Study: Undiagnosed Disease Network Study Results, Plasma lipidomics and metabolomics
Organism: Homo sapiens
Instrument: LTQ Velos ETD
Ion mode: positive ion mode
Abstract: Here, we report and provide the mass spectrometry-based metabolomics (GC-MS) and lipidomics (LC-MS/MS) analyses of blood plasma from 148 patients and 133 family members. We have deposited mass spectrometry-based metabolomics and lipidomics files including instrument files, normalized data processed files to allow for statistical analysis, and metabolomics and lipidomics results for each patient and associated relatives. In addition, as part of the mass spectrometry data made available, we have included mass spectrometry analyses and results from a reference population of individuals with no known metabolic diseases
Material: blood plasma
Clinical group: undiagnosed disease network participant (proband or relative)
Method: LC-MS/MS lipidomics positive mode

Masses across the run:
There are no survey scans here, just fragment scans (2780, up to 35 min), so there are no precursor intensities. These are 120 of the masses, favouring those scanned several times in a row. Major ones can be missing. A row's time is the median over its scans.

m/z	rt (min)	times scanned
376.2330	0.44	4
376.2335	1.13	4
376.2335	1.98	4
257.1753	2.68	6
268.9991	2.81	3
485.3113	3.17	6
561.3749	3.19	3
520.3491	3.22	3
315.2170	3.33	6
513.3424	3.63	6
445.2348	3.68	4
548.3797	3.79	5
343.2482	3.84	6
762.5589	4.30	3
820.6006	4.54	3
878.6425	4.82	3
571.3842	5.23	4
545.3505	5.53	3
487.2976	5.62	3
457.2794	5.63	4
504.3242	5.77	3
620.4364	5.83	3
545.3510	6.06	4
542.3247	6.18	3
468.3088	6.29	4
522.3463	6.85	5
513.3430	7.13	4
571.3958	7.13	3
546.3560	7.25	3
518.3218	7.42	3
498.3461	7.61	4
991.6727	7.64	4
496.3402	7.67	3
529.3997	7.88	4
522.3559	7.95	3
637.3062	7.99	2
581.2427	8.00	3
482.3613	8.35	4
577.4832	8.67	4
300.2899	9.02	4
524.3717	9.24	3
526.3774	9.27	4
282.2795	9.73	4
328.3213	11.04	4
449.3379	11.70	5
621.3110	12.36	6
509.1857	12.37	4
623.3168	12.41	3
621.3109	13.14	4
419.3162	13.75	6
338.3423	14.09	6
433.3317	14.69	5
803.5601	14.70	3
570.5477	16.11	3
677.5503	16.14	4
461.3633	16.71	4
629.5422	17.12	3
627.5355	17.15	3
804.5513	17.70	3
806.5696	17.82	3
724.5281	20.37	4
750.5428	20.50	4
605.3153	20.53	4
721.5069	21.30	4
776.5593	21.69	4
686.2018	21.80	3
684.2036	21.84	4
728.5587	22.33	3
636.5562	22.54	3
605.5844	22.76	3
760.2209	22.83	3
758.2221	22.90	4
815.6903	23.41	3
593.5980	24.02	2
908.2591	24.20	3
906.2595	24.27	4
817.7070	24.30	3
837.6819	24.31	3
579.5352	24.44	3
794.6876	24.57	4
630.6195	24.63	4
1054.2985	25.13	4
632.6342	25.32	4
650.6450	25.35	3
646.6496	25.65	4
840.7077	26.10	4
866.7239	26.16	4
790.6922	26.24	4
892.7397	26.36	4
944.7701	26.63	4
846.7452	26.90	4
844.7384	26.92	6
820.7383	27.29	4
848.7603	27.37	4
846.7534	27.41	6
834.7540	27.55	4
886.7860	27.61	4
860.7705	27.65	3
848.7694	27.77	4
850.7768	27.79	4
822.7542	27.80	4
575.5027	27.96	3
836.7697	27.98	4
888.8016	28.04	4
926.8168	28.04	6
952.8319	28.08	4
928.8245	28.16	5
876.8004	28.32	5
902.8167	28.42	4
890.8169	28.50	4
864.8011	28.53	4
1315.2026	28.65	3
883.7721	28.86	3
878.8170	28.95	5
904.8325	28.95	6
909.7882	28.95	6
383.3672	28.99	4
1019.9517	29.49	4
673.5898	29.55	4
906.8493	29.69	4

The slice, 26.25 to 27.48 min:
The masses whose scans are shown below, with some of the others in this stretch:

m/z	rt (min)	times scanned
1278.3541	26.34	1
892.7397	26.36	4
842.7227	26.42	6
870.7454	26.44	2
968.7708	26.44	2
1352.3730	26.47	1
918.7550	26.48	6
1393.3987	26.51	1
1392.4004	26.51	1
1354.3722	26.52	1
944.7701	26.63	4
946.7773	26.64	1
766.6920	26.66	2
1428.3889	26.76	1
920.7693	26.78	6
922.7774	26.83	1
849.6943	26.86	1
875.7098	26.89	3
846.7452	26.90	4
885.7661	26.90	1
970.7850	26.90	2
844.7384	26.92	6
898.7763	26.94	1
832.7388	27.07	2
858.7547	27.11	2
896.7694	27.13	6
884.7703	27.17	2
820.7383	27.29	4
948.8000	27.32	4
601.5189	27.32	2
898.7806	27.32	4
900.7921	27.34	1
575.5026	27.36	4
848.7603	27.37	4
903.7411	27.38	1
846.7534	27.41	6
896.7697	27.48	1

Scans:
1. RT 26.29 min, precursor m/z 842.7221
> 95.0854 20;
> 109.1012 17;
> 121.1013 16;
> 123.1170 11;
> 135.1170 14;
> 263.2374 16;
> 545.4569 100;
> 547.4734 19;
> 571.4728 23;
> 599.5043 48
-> [M+NH4]+ of TG 50:5, C53H92O6 (rule-based lipid annotation). Sum composition; the individual chains are not resolved.
Peaks:
- 599.5043 = C39H67O4+
- 571.4728 = C37H63O4+
- 547.4734 = C35H63O4+
- 545.4569 = C35H61O4+
- 263.2374 = C18H31O+
- 135.1170 = C10H15+
- 123.1170 = C9H15+
- 121.1013 = C9H13+
- 109.1012 = C8H13+
- 95.0854 = C7H11+

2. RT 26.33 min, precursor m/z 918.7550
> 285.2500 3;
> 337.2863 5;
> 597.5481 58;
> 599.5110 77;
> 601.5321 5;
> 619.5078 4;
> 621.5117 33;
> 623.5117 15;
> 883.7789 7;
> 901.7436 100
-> Ion formula probably C59H100NO6+.
Peaks:
- 623.5117 = C37H69NO6+•
- 619.5078 = C42H67O3+
- 601.5321 = C43H69O+

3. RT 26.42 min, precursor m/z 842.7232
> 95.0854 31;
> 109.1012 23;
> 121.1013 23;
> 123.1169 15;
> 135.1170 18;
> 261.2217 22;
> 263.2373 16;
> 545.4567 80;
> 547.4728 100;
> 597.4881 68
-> Lipid: TG 50:5 (C53H92O6, [M+NH4]+). Sum composition; the individual chains are not resolved.
Peaks:
- 597.4881 = C39H65O4+
- 547.4728 = C35H63O4+
- 545.4567 = C35H61O4+
- 263.2373 = C18H31O+
- 261.2217 = C18H29O+
- 135.1170 = C10H15+
- 123.1169 = C9H15+
- 121.1013 = C9H13+
- 109.1012 = C8H13+
- 95.0854 = C7H11+

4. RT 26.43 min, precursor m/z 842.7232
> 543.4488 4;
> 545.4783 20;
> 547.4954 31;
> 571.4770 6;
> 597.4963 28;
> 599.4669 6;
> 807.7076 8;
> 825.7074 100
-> Composition C53H96NO6+; not identified further.

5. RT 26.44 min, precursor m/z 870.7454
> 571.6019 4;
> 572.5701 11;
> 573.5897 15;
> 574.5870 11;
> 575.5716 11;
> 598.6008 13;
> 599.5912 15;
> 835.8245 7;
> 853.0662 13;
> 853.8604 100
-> Composition C55H98NO6+; not identified further. The selected precursor is its M+2 isotope peak.

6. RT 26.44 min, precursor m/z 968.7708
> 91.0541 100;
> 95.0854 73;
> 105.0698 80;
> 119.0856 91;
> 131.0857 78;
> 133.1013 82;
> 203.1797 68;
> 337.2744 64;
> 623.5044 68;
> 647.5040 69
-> [M+NH4]+ of TG 60:12, C63H98O6 (rule-based lipid annotation). Sum composition; the individual chains are not resolved.
Peaks:
- 647.5040 = C43H67O4+
- 623.5044 = C41H67O4+
- 337.2744 = C21H37O3+
- 203.1797 = C15H23+
- 133.1013 = C10H13+
- 131.0857 = C10H11+
- 119.0856 = C9H11+
- 105.0698 = C8H9+
- 95.0854 = C7H11+
- 91.0541 = C7H7+

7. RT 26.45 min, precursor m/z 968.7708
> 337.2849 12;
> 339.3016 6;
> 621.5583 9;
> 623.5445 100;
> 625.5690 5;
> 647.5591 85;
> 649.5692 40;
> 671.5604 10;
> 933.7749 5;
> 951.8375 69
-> Ion formula probably C63H102NO6+. Likely class: Glycerolipids. A better scan would help confirm this.
Peaks:
- 671.5604 = C43H75O5+
- 649.5692 = C48H73+
- 625.5690 = C46H73+
- 623.5445 = C45H69N+•
- 621.5583 = C43H73O2+

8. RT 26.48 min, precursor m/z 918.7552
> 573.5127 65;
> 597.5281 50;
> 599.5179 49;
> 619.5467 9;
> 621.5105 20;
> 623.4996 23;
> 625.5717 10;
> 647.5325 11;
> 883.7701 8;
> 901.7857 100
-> Composition C59H100NO6+; not identified further. Likely class: Glycerolipids.
Peaks:
- 625.5717 = C46H73+
- 621.5105 = C38H69O6+
- 619.5467 = C43H71O2+
- 599.5179 = C43H67O+
- 597.5281 = C43H67N+•
- 573.5127 = C37H67NO3+•

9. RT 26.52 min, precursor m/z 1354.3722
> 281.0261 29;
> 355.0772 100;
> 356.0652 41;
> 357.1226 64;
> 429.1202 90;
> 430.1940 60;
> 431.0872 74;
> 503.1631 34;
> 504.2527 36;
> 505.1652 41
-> Likely siloxane background ion. A better scan would help confirm this.

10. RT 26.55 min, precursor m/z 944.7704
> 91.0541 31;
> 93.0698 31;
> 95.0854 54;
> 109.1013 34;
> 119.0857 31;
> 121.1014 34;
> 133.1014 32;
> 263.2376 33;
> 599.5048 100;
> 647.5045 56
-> Level 3: TG 58:10 | C61H98O6 | [M+NH4]+. Sum composition; the individual chains are not resolved.
Peaks:
- 647.5045 = C43H67O4+
- 599.5048 = C39H67O4+
- 263.2376 = C18H31O+
- 133.1014 = C10H13+
- 121.1014 = C9H13+
- 119.0857 = C9H11+
- 109.1013 = C8H13+
- 95.0854 = C7H11+
- 93.0698 = C7H9+
- 91.0541 = C7H7+

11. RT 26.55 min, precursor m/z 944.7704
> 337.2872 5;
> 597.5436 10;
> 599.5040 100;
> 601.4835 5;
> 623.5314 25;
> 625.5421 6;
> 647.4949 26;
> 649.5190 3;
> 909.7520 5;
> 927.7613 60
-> Composition C61H102NO6+; not identified further.
Peaks:
- 647.4949 = C42H65NO4+•
- 625.5421 = C38H73O6+
- 601.4835 = C38H65O5+
- 599.5040 = C39H67O4+
- 597.5436 = C37H73O5+

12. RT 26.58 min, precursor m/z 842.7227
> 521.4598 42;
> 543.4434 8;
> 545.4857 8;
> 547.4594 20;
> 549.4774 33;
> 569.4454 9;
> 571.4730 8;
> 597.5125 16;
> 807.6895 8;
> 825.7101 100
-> Ion formula probably C53H96NO6+. Likely class: Glycerolipids.
Peaks:
- 807.6895 = C53H91O5+ loss of H2O + NH3
- 571.4730 = C37H63O4+
- 549.4774 = C34H63NO4+•
- 547.4594 = C34H61NO4+•
- 543.4434 = C35H59O4+
- 521.4598 = C36H59NO+•

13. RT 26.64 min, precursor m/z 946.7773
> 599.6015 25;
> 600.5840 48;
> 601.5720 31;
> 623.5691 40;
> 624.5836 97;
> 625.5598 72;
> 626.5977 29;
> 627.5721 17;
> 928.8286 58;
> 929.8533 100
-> Ion formula probably C61H102NO6+. The selected precursor is its M+2 isotope peak.

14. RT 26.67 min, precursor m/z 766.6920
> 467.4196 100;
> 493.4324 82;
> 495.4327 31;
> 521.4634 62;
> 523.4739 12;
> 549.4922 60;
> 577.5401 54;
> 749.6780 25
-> Composition C47H92NO6+; not identified further.

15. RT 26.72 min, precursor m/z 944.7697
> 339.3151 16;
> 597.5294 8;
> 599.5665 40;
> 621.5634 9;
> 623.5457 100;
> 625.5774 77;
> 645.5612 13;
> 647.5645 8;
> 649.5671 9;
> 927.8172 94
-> Ion formula probably C61H102NO6+. Likely class: Glycerolipids.
Peaks:
- 645.5612 = C45H73O2+
- 625.5774 = C39H77O5+
- 621.5634 = C43H73O2+
- 599.5665 = C40H73NO2+•

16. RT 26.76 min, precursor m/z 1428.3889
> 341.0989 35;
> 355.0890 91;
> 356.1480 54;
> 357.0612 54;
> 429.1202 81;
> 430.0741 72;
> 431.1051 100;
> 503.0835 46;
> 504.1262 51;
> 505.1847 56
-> Likely siloxane background ion. A better scan would help confirm this.

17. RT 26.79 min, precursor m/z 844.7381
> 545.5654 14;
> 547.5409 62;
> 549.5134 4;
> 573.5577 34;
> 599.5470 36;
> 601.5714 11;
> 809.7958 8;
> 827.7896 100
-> Ion formula probably C53H98NO6+. A better scan would help confirm this.

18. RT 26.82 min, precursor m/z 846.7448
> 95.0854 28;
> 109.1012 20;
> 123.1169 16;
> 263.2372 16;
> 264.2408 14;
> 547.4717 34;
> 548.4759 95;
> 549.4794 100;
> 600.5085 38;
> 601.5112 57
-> Composition C53H98NO6+; not identified further. The selected precursor is its M+2 isotope peak.

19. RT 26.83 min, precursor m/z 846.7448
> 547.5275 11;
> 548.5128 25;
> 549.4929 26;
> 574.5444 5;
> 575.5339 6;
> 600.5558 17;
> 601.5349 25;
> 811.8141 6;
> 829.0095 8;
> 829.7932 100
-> Ion formula probably C53H98NO6+. The selected precursor is its M+2 isotope peak.

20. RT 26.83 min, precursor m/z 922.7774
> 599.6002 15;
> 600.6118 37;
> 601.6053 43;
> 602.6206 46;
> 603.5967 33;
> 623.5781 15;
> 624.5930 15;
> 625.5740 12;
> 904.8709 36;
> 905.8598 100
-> Ion formula probably C59H102NO6+. The selected precursor is its M+2 isotope peak.

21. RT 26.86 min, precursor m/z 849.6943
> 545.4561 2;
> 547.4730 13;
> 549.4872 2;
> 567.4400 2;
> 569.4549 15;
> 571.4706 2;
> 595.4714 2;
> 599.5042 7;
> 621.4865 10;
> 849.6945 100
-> Ion formula probably C53H94NaO6+.
Peaks:
- 849.6945 = precursor
- 621.4865 = C39H66NaO4+

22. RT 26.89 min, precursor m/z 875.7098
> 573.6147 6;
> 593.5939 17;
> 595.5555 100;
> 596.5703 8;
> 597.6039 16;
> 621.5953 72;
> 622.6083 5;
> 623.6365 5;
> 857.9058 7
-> Composition C55H96NaO6+; not identified further. A better scan would help confirm this.

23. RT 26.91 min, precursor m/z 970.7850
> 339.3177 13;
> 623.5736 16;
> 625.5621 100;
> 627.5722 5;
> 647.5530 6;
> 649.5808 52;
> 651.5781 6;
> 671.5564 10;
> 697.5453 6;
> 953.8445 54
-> Ion formula probably C63H104NO6+. Likely class: Glycerolipids.
Peaks:
- 649.5808 = C44H75NO2+•
- 647.5530 = C48H71+
- 627.5722 = C42H75O3+
- 623.5736 = C43H75O2+

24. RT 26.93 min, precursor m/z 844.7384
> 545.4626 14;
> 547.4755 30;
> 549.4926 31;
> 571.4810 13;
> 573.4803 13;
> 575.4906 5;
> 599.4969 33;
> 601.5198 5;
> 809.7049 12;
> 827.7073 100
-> Composition C53H98NO6+; not identified further. A better scan would help confirm this.

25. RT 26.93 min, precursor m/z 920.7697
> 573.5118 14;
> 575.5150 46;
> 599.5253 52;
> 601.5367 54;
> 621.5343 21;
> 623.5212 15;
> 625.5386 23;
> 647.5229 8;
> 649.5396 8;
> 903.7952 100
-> Ion formula probably C59H102NO6+. Likely class: Glycerolipids.
Peaks:
- 649.5396 = C40H73O6+
- 647.5229 = C40H71O6+
- 625.5386 = C38H73O6+
- 621.5343 = C38H71NO5+•
- 601.5367 = C43H69O+
- 599.5253 = C36H71O6+

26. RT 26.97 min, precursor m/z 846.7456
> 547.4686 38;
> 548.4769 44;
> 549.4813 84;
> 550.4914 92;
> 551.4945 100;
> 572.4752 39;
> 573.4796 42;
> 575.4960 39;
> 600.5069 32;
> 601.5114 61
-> Composition C53H98NO6+; not identified further. The selected precursor is its M+2 isotope peak.

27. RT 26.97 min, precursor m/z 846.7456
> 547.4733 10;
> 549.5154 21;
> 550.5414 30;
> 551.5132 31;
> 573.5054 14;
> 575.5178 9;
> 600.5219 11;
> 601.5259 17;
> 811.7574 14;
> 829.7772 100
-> Composition C53H98NO6+; not identified further. The selected precursor is its M+2 isotope peak.

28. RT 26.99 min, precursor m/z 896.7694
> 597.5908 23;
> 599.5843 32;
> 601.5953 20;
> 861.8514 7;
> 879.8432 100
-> Ion formula probably C57H102NO6+. Much of the strong signal is not assigned to this ion.

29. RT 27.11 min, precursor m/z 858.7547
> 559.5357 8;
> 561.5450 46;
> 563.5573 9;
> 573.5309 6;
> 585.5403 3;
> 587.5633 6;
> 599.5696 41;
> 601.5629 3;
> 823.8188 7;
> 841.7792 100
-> Composition C54H100NO6+; not identified further. A better scan would help confirm this. Much of the strong signal is not assigned to this ion.

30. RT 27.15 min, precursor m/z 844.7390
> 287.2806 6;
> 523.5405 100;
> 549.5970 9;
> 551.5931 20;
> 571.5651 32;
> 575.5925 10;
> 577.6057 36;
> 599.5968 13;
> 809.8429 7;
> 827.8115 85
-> Composition C53H98NO6+; not identified further. A better scan would help confirm this.

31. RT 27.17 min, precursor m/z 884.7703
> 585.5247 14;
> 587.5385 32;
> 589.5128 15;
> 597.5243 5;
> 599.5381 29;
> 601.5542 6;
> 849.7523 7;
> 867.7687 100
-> Ion formula probably C56H102NO6+.
Peaks:
- 867.7687 = C56H101NO5+•
- 601.5542 = C40H73O3+
- 599.5381 = C40H71O3+
- 597.5243 = C40H69O3+
- 587.5385 = C39H71O3+
- 585.5247 = C39H69O3+

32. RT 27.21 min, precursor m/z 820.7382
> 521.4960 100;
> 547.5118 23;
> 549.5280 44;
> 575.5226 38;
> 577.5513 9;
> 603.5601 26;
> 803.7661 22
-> Ion formula probably C51H98NO6+.
Peaks:
- 603.5601 = C39H73NO3+•
- 575.5226 = C34H71O6+
- 547.5118 = C36H67O3+
- 521.4960 = C34H65O3+

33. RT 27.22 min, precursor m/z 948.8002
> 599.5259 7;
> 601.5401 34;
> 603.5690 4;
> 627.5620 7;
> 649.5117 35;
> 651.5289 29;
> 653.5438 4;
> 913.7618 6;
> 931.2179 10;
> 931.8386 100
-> Composition C61H106NO6+; not identified further. Much of the strong signal is not assigned to this ion.

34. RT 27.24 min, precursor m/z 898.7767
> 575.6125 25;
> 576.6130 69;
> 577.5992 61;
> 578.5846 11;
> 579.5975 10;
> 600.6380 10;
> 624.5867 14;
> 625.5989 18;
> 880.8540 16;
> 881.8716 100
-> Ion formula probably C57H102NO6+. The selected precursor is its M+2 isotope peak.

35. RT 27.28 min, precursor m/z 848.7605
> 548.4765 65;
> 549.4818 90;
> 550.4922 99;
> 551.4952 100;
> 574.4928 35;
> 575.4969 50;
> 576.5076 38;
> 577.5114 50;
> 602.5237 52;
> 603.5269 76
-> Composition C53H100NO6+; not identified further. The selected precursor is its M+2 isotope peak.

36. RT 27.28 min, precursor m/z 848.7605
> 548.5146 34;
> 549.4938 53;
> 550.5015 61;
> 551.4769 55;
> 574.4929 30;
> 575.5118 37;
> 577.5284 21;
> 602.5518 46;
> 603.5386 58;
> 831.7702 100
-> Composition C53H100NO6+; not identified further. The selected precursor is its M+2 isotope peak.

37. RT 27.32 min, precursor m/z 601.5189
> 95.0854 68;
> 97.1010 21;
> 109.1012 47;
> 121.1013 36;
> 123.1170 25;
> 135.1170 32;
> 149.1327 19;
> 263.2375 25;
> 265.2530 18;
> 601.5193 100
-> Ion formula probably C39H69O4+.
Peaks:
- 601.5193 = precursor
- 265.2530 = C18H33O+
- 263.2375 = C18H31O+
- 149.1327 = C11H17+
- 135.1170 = C10H15+
- 123.1170 = C9H15+
- 121.1013 = C9H13+
- 109.1012 = C8H13+
- 97.1010 = C7H13+
- 95.0854 = C7H11+

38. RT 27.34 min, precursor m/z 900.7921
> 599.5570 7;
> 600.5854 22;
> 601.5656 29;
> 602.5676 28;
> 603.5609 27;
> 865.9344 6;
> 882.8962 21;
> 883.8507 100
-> Ion formula probably C57H104NO6+. The selected precursor is its M+2 isotope peak.

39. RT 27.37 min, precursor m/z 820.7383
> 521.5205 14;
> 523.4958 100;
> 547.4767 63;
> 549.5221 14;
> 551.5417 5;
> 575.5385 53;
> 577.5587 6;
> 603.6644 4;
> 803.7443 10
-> Ion formula probably C51H98NO6+. Likely class: Glycerolipids.
Peaks:
- 577.5587 = C38H73O3+
- 575.5385 = C38H71O3+
- 551.5417 = C36H71O3+
- 549.5221 = C36H69O3+

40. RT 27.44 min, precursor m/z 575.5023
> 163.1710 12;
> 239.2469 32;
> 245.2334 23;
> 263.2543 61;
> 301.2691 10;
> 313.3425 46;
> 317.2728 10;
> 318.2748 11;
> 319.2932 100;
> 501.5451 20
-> Composition C37H67O4+; not identified further. A better scan would help confirm this.

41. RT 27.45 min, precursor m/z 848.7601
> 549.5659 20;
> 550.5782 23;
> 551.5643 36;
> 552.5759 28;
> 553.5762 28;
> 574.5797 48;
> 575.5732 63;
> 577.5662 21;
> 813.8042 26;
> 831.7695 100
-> Ion formula probably C53H100NO6+. The selected precursor is its M+2 isotope peak.

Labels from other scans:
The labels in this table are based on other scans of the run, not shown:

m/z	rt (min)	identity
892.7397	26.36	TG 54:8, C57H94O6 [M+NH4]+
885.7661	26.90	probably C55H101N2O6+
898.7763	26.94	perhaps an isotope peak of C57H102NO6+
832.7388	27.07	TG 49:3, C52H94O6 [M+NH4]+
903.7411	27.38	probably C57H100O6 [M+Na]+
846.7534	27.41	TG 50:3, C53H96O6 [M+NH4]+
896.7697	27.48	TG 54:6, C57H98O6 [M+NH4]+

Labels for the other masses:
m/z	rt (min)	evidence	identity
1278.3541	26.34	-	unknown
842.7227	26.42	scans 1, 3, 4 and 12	TG 50:5, C53H92O6 [M+NH4]+
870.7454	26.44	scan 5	perhaps an isotope peak of C55H98NO6+
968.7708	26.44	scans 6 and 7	TG 60:12, C63H98O6 [M+NH4]+
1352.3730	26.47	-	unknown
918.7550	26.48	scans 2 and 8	tentatively C59H100NO6+
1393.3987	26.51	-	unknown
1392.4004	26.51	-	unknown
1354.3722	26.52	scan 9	probably a siloxane background ion
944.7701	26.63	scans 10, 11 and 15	TG 58:10, C61H98O6 [M+NH4]+
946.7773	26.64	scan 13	perhaps an isotope peak of C61H102NO6+
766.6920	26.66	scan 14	probably C47H92NO6+
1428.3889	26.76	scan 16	probably a siloxane background ion
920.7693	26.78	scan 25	tentatively C59H102NO6+
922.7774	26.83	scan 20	perhaps an isotope peak of C59H102NO6+
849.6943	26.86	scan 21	tentatively C53H94NaO6+
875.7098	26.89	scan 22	probably C55H96NaO6+
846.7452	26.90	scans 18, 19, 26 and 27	perhaps an isotope peak of C53H98NO6+
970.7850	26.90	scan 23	tentatively C63H104NO6+
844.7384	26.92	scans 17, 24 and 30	tentatively C53H98NO6+
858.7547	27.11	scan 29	probably C54H100NO6+ (the spectrum may be mixed)
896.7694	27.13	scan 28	tentatively C57H102NO6+ (the spectrum may be mixed)
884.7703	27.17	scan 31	tentatively C56H102NO6+
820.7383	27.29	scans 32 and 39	tentatively C51H98NO6+
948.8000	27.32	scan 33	probably C61H106NO6+ (the spectrum may be mixed)
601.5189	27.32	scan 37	tentatively C39H69O4+
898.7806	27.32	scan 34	perhaps an isotope peak of C57H102NO6+
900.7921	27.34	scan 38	perhaps an isotope peak of C57H104NO6+
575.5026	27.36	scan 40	probably C37H67O4+
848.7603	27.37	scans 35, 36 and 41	perhaps an isotope peak of C53H100NO6+